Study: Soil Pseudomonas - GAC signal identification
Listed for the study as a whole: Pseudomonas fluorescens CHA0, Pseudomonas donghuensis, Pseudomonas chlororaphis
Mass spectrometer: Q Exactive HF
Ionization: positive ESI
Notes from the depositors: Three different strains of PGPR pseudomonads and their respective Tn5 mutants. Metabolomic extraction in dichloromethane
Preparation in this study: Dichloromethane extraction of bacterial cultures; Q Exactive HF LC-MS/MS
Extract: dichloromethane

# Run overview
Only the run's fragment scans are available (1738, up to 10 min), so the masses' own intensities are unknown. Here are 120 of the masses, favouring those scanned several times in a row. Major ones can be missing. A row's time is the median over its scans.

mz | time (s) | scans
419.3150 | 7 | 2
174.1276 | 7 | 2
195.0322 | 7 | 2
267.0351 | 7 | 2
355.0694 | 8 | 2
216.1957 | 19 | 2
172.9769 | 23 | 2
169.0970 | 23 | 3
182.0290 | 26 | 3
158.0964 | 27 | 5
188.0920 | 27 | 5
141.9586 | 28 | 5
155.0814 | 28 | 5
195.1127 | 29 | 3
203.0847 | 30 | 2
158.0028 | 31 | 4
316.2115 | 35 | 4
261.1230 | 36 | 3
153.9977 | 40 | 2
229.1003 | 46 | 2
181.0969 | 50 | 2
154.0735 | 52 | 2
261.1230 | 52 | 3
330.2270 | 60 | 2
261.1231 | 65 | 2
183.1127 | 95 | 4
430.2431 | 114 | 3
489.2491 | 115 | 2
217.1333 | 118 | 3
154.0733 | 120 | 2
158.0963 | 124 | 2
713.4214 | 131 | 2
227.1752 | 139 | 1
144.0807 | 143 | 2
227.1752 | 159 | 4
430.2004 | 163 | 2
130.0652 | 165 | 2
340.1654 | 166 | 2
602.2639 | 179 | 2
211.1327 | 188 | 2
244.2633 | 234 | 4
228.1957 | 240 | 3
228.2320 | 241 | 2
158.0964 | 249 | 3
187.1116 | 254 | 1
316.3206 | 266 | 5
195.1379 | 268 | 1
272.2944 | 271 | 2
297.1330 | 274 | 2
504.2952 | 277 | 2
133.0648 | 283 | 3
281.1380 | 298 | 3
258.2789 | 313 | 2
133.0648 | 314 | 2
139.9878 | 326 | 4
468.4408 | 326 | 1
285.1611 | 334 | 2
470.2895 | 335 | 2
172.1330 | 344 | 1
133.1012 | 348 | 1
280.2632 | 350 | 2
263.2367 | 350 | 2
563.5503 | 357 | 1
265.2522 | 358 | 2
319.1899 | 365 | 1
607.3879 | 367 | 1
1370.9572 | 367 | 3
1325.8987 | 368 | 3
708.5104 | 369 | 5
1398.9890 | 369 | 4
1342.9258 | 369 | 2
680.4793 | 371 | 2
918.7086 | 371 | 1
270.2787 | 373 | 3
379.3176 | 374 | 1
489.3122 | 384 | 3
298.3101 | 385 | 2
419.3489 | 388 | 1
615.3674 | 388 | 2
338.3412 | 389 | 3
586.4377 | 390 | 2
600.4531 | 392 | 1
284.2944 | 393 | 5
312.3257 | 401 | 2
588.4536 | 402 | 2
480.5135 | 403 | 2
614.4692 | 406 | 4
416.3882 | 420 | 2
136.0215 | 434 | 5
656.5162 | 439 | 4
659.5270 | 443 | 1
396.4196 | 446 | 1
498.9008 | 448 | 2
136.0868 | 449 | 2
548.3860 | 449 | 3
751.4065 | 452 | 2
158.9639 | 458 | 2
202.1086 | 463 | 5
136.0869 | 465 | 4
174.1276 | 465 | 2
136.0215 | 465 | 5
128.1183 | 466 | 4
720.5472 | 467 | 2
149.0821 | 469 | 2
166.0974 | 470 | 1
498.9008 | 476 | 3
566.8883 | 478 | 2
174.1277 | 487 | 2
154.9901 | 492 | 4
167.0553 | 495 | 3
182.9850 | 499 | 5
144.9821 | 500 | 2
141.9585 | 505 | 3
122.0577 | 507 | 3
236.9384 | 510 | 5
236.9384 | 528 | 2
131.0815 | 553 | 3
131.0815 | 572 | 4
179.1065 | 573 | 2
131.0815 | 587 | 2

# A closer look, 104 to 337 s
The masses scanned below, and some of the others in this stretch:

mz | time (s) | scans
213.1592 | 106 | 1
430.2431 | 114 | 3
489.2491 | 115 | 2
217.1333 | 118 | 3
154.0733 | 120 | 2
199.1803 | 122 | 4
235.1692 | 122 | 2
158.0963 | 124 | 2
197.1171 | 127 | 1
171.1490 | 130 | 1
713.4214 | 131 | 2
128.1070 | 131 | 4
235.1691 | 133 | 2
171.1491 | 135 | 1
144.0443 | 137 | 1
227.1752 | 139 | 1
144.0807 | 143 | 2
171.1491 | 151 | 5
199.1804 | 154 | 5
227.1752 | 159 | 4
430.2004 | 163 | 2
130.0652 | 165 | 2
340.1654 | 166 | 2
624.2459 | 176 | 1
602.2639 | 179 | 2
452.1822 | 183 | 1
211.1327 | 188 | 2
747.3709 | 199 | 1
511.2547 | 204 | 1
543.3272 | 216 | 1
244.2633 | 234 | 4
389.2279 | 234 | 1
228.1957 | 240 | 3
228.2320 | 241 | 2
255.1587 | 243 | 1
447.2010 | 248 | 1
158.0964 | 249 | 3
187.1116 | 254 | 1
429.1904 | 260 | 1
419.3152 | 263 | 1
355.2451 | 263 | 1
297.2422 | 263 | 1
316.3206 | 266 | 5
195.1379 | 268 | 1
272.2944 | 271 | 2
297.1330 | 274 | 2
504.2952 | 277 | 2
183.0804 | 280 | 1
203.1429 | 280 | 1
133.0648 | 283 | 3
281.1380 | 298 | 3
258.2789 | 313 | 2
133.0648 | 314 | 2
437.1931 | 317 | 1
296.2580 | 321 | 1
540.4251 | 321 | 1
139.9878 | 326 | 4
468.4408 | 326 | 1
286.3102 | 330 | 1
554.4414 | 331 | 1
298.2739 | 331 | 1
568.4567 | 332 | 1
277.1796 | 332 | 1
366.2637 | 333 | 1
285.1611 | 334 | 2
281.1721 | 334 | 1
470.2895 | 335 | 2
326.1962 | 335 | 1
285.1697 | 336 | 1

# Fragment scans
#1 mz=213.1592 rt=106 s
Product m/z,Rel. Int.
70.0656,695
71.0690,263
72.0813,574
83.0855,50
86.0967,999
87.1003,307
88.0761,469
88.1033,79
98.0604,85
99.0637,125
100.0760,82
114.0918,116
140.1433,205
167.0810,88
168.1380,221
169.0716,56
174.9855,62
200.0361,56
Tentative composition C11H21N2O2+.
Assigned peaks:
70.0656 = C4H8N+ (C7H13NO2 lost)
72.0813 = C4H10N+ (C7H11NO2 lost)
83.0855 = C6H11+ (C5H10N2O2 lost)
86.0967 = C5H12N+ (C6H9NO2 lost)
88.0761 = C4H10NO+ (C7H11NO lost)
98.0604 = C5H8NO+ (C6H13NO lost)
100.0760 = C5H10NO+ (C6H11NO lost)
114.0918 = C6H12NO+ (C5H9NO lost)
140.1433 = C9H18N+ (C2H3NO2 lost)
168.1380 = C10H18NO+ (CH3NO lost)

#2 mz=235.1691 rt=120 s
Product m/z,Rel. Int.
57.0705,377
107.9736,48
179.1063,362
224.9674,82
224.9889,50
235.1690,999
C15H23O2+; most likely C15H22O2 as [M+H]+. No structure assigned.
Ranked candidates for C15H22O2 [M+H]+:
3,5-Ditert-butyl-4-hydroxybenzaldehyde, CC(C)(C)c1cc(C=O)cc(C(C)(C)C)c1O 0.36
3,5-Di-tert-butylsalicylaldehyde, CC(C)(C)c1cc(C=O)c(O)c(C(C)(C)C)c1 0.07
none of these 0.57
Assigned peaks:
57.0705 = C4H9+ (C11H14O2 lost)
179.1063 = C11H15O2+ (C4H8 lost)
235.1690 = precursor

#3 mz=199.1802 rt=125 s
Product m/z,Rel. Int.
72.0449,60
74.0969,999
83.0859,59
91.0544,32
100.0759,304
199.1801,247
C11H23N2O+; most likely C11H22N2O as [M+H]+. No structure assigned.
Ranked candidates for C11H22N2O [M+H]+:
3-cyclohexyl-1,1-diethylurea, CCN(CC)C(=O)NC1CCCCC1 0.20
none of these 0.80
Assigned peaks:
72.0449 = C3H6NO+ (C8H17N lost)
74.0969 = C4H12N+ (C7H11NO lost)
83.0859 = C6H11+ (C5H12N2O lost)
100.0759 = C5H10NO+ (C6H13N lost)
199.1801 = precursor

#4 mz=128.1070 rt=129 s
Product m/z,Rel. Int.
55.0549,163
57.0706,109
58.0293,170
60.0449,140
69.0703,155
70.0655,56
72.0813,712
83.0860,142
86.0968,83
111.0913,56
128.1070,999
Composition C7H14NO+; not identified further.
Assigned peaks:
55.0549 = C4H7+ (C3H7NO lost)
57.0706 = C4H9+ (C3H5NO lost)
58.0293 = C2H4NO+ (C5H10 lost)
60.0449 = C2H6NO+ (C5H8 lost)
69.0703 = C5H9+ (C2H5NO lost)
70.0655 = C4H8N+ (C3H6O lost)
72.0813 = C4H10N+ (C3H4O lost)
83.0860 = C6H11+ (CH3NO lost)
86.0968 = C5H12N+ (C2H2O lost)
128.1070 = precursor

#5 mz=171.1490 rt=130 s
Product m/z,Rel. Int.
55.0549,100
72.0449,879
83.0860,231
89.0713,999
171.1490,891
C9H19N2O+; most likely C9H18N2O as [M+H]+. No structure assigned.
Ranked candidates for C9H18N2O [M+H]+:
3-Cyclohexyl-1,1-dimethylurea, CN(C)C(=O)NC1CCCCC1 0.28
none of these 0.72
Assigned peaks:
55.0549 = C4H7+ (C5H12N2O lost)
72.0449 = C3H6NO+ (C6H13N lost)
83.0860 = C6H11+ (C3H8N2O lost)
89.0713 = C3H9N2O+ (C6H10 lost)
171.1490 = precursor

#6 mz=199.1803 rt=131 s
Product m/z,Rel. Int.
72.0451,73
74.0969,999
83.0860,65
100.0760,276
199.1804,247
C11H23N2O+; most likely C11H22N2O as [M+H]+. No structure assigned.
Ranked candidates for C11H22N2O [M+H]+:
3-cyclohexyl-1,1-diethylurea, CCN(CC)C(=O)NC1CCCCC1 0.20
none of these 0.80
Assigned peaks:
72.0451 = C3H6NO+ (C8H17N lost)
74.0969 = C4H12N+ (C7H11NO lost)
83.0860 = C6H11+ (C5H12N2O lost)
100.0760 = C5H10NO+ (C6H13N lost)
199.1804 = precursor

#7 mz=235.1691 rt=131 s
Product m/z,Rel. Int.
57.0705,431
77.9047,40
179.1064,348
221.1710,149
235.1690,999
C15H23O2+; most likely C15H22O2 as [M+H]+. No structure assigned.
Ranked candidates for C15H22O2 [M+H]+:
3,5-Ditert-butyl-4-hydroxybenzaldehyde, CC(C)(C)c1cc(C=O)cc(C(C)(C)C)c1O 0.39
3,5-Di-tert-butylsalicylaldehyde, CC(C)(C)c1cc(C=O)c(O)c(C(C)(C)C)c1 0.07
none of these 0.54
Assigned peaks:
57.0705 = C4H9+ (C11H14O2 lost)
179.1064 = C11H15O2+ (C4H8 lost)
235.1690 = precursor

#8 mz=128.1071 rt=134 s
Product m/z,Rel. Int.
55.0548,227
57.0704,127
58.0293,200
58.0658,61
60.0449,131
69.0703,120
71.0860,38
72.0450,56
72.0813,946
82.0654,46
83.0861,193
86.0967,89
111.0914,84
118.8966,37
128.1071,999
Composition C7H14NO+; not identified further.
Assigned peaks:
55.0548 = C4H7+ (C3H7NO lost)
57.0704 = C4H9+ (C3H5NO lost)
58.0293 = C2H4NO+ (C5H10 lost)
58.0658 = C3H8N+ (C4H6O lost)
60.0449 = C2H6NO+ (C5H8 lost)
69.0703 = C5H9+ (C2H5NO lost)
71.0860 = C5H11+ (C2H3NO lost)
72.0450 = C3H6NO+ (C4H8 lost)
72.0813 = C4H10N+ (C3H4O lost)
82.0654 = C5H8N+ (C2H6O lost)
83.0861 = C6H11+ (CH3NO lost)
86.0967 = C5H12N+ (C2H2O lost)
128.1071 = precursor

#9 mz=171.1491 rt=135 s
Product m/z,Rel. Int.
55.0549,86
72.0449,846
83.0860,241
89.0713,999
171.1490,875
C9H19N2O+; most likely C9H18N2O as [M+H]+. No structure assigned.
Ranked candidates for C9H18N2O [M+H]+:
3-Cyclohexyl-1,1-dimethylurea, CN(C)C(=O)NC1CCCCC1 0.28
none of these 0.72
Assigned peaks:
55.0549 = C4H7+ (C5H12N2O lost)
72.0449 = C3H6NO+ (C6H13N lost)
83.0860 = C6H11+ (C3H8N2O lost)
89.0713 = C3H9N2O+ (C6H10 lost)
171.1490 = precursor

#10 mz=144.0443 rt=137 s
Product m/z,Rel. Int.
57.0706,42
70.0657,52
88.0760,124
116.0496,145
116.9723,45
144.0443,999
Composition C9H6NO+; not identified further.

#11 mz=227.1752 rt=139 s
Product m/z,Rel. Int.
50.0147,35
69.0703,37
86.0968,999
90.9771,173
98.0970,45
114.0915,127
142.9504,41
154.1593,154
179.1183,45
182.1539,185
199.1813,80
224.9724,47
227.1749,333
C12H23N2O2+; most likely C12H22N2O2 as [M+H]+. No structure assigned. Class: Carboxylic acids and derivatives.
Ranked candidates for C12H22N2O2 [M+H]+:
Cyclo(L-leucyl-leucyl), CC(C)CC1NC(=O)C(CC(C)C)NC1=O 0.51
Cyclo-(Leu-Ile), CCC(C)C1N=C(O)C(CC(C)C)N=C1O 0.04
none of these 0.45
Assigned peaks:
86.0968 = C5H12N+ (C7H11NO2 lost)
98.0970 = C6H12N+ (C6H11NO2 lost)
114.0915 = C6H12NO+ (C6H11NO lost)
154.1593 = C10H20N+ (C2H3NO2 lost)
179.1183 = C10H15N2O+
182.1539 = C11H20NO+ (CH3NO lost)
199.1813 = C11H23N2O+ (CO lost)
227.1749 = precursor

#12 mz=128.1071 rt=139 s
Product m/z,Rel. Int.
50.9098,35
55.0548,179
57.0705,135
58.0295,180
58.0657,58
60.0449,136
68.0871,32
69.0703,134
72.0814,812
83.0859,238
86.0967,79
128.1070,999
Composition C7H14NO+; not identified further.
Assigned peaks:
55.0548 = C4H7+ (C3H7NO lost)
57.0705 = C4H9+ (C3H5NO lost)
58.0295 = C2H4NO+ (C5H10 lost)
58.0657 = C3H8N+ (C4H6O lost)
60.0449 = C2H6NO+ (C5H8 lost)
69.0703 = C5H9+ (C2H5NO lost)
72.0814 = C4H10N+ (C3H4O lost)
83.0859 = C6H11+ (CH3NO lost)
86.0967 = C5H12N+ (C2H2O lost)
128.1070 = precursor

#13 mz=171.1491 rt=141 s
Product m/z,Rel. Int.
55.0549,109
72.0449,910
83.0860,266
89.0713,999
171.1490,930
C9H19N2O+; most likely C9H18N2O as [M+H]+. No structure assigned.
Ranked candidates for C9H18N2O [M+H]+:
3-Cyclohexyl-1,1-dimethylurea, CN(C)C(=O)NC1CCCCC1 0.28
none of these 0.72
Assigned peaks:
55.0549 = C4H7+ (C5H12N2O lost)
72.0449 = C3H6NO+ (C6H13N lost)
83.0860 = C6H11+ (C3H8N2O lost)
89.0713 = C3H9N2O+ (C6H10 lost)
171.1490 = precursor

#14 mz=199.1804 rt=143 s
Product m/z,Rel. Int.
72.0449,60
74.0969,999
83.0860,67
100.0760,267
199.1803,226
C11H23N2O+; most likely C11H22N2O as [M+H]+. No structure assigned.
Ranked candidates for C11H22N2O [M+H]+:
3-cyclohexyl-1,1-diethylurea, CCN(CC)C(=O)NC1CCCCC1 0.20
none of these 0.80
Assigned peaks:
72.0449 = C3H6NO+ (C8H17N lost)
74.0969 = C4H12N+ (C7H11NO lost)
83.0860 = C6H11+ (C5H12N2O lost)
100.0760 = C5H10NO+ (C6H13N lost)
199.1803 = precursor

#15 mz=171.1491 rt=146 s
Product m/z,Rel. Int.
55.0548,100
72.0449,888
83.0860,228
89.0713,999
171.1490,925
C9H19N2O+; most likely C9H18N2O as [M+H]+. No structure assigned.
Ranked candidates for C9H18N2O [M+H]+:
3-Cyclohexyl-1,1-dimethylurea, CN(C)C(=O)NC1CCCCC1 0.28
none of these 0.72
Assigned peaks:
55.0548 = C4H7+ (C5H12N2O lost)
72.0449 = C3H6NO+ (C6H13N lost)
83.0860 = C6H11+ (C3H8N2O lost)
89.0713 = C3H9N2O+ (C6H10 lost)
171.1490 = precursor

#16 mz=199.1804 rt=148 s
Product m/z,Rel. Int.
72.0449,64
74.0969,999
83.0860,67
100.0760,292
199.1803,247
Composition C11H23N2O+; not identified further. Class: Organic carbonic acids and derivatives. May be an in-source fragment.
Assigned peaks:
72.0449 = C3H6NO+ (C8H17N lost)
74.0969 = C4H12N+ (C7H11NO lost)
83.0860 = C6H11+ (C5H12N2O lost)
100.0760 = C5H10NO+ (C6H13N lost)
199.1803 = precursor

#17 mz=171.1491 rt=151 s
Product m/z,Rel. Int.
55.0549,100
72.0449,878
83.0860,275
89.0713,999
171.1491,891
C9H19N2O+; most likely C9H18N2O as [M+H]+. No structure assigned.
Ranked candidates for C9H18N2O [M+H]+:
3-Cyclohexyl-1,1-dimethylurea, CN(C)C(=O)NC1CCCCC1 0.28
none of these 0.72
Assigned peaks:
55.0549 = C4H7+ (C5H12N2O lost)
72.0449 = C3H6NO+ (C6H13N lost)
83.0860 = C6H11+ (C3H8N2O lost)
89.0713 = C3H9N2O+ (C6H10 lost)
171.1491 = precursor

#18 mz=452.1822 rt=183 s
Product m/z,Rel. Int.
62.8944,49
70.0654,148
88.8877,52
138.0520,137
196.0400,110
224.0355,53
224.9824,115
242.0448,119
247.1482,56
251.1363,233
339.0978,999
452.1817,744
C19H31N3NaO6S+; most likely C19H31N3O6S as [M+Na]+. No structure assigned.

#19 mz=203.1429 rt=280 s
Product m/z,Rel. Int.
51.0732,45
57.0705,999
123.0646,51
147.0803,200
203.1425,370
C14H19O+; most likely C14H18O as [M+H]+. No structure assigned.
Assigned peaks:
57.0705 = C4H9+ (C10H10O lost)
147.0803 = C10H11O+ (C4H8 lost)
203.1425 = precursor

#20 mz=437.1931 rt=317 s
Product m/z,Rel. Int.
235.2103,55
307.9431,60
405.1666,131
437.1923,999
Tentative composition C24H30NaO6+.
Assigned peaks:
405.1666 = C23H26NaO5+ (CH4O lost)
437.1923 = precursor

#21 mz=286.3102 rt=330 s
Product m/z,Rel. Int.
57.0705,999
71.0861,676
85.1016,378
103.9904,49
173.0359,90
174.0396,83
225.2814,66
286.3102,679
Composition C18H40NO+; not identified further.
Assigned peaks:
57.0705 = C4H9+
71.0861 = C5H11+
85.1016 = C6H13+
286.3102 = precursor

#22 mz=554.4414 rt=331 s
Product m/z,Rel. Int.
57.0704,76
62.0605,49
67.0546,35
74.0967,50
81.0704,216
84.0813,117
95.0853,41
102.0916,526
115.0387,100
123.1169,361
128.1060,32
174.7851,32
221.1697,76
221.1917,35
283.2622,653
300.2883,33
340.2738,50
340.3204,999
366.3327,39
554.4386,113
Composition C32H60NO6+; not identified further.
Assigned peaks:
57.0704 = C4H9+
62.0605 = C2H8NO+
74.0967 = C4H12N+
81.0704 = C6H9+
84.0813 = C5H10N+
95.0853 = C7H11+
102.0916 = C5H12NO+
115.0387 = C5H7O3+
123.1169 = C9H15+
340.3204 = C21H42NO2+
554.4386 = precursor

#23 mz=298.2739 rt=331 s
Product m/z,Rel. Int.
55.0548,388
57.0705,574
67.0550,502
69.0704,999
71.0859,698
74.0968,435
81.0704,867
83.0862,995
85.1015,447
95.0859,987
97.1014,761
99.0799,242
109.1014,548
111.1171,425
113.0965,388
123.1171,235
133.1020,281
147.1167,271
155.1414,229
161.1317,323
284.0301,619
Composition C18H36NO2+; not identified further.
Assigned peaks:
55.0548 = C4H7+
57.0705 = C4H9+
67.0550 = C5H7+
69.0704 = C5H9+
71.0859 = C5H11+
74.0968 = C4H12N+
81.0704 = C6H9+
83.0862 = C6H11+
85.1015 = C6H13+
95.0859 = C7H11+
97.1014 = C7H13+
99.0799 = C6H11O+ (C12H25NO lost)
109.1014 = C8H13+ (C10H23NO2 lost)
111.1171 = C8H15+ (C10H21NO2 lost)
113.0965 = C7H13O+ (C11H23NO lost)
123.1171 = C9H15+ (C9H21NO2 lost)
133.1020 = C10H13+
147.1167 = C11H15+
161.1317 = C12H17+

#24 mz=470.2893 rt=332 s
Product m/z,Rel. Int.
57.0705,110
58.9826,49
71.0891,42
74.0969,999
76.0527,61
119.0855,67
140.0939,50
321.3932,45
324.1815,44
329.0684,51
Ranked ion formulas (unconfirmed): C28H40NO5+ 0.52. If C28H40NO5+: fragment formulas: 324.1815 C17H26NO5+, 119.0855 C9H11+, 74.0969 C4H12N+, 57.0705 C4H9+.

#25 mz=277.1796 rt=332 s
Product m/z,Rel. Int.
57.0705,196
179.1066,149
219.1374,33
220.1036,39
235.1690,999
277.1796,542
Composition C17H25O3+; not identified further.
Assigned peaks:
57.0705 = C4H9+
179.1066 = C11H15O2+ (C6H10O lost)
235.1690 = C15H23O2+ (C2H2O lost)
277.1796 = precursor

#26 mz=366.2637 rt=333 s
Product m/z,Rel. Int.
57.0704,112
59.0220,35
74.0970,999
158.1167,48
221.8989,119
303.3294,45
Composition C21H36NO4+; not identified further.
Assigned peaks:
57.0704 = C4H9+
74.0970 = C4H12N+

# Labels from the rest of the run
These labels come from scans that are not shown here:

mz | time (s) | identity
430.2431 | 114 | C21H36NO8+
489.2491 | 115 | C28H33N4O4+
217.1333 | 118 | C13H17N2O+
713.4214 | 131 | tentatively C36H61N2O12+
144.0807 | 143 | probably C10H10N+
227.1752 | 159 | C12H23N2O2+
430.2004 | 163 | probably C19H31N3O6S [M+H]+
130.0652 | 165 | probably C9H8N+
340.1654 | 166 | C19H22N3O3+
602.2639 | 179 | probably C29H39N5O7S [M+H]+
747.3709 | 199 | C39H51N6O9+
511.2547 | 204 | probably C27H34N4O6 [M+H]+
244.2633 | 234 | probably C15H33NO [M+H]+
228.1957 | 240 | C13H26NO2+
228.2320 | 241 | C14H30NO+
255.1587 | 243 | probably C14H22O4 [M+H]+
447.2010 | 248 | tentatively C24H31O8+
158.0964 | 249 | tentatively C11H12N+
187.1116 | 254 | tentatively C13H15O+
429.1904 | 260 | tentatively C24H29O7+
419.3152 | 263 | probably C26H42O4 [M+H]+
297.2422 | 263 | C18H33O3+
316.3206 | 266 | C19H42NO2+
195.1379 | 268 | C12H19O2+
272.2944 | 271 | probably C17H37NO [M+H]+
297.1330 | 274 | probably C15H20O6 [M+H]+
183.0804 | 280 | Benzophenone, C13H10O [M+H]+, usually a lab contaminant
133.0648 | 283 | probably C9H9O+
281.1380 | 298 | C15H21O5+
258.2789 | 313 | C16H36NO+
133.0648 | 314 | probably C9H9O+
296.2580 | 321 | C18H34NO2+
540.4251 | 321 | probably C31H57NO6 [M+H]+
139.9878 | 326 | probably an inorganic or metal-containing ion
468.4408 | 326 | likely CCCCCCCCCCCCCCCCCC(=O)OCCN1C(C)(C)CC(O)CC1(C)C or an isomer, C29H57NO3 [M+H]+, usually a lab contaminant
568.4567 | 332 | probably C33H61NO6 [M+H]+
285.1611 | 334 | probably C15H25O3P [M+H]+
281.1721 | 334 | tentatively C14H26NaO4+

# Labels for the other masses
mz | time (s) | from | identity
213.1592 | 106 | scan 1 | tentatively C11H21N2O2+
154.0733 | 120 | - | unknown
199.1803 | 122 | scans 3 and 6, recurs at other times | probably C11H22N2O [M+H]+ (perhaps background, or a peak's tail)
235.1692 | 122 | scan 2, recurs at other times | probably C15H22O2 [M+H]+ (perhaps background, or a peak's tail)
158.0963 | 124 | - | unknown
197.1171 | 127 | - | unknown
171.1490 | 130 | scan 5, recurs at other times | probably C9H18N2O [M+H]+ (perhaps background, or a peak's tail)
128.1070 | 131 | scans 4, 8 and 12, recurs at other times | C7H14NO+ (perhaps background, or a peak's tail)
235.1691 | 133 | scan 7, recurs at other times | probably C15H22O2 [M+H]+ (perhaps background, or a peak's tail)
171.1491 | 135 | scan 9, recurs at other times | probably C9H18N2O [M+H]+ (perhaps background, or a peak's tail)
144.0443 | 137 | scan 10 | probably C9H6NO+
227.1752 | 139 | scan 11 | probably C12H22N2O2 [M+H]+
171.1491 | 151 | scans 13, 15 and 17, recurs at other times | probably C9H18N2O [M+H]+ (perhaps background, or a peak's tail)
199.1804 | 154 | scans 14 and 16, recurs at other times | probably C11H22N2O [M+H]+ (perhaps background, or a peak's tail)
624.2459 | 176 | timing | probably [M+Na]+ of the molecule that gives 602.2639 (C29H39N5O7S)
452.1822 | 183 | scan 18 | probably C19H31N3O6S [M+Na]+
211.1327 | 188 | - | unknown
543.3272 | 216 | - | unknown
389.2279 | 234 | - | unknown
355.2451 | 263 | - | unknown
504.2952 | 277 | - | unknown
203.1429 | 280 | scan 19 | probably C14H18O [M+H]+
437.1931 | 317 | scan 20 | tentatively C24H30NaO6+
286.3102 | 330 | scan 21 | C18H40NO+
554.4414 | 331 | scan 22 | C32H60NO6+
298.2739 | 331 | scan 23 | C18H36NO2+
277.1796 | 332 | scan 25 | C17H25O3+
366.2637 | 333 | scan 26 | C21H36NO4+
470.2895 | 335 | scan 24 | unknown
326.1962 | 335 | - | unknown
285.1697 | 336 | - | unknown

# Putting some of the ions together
- At 179 s, 2 masses probably come from one molecule, C29H39N5O7S: 602.2639 [M+H]+ and 624.2459 [M+Na]+.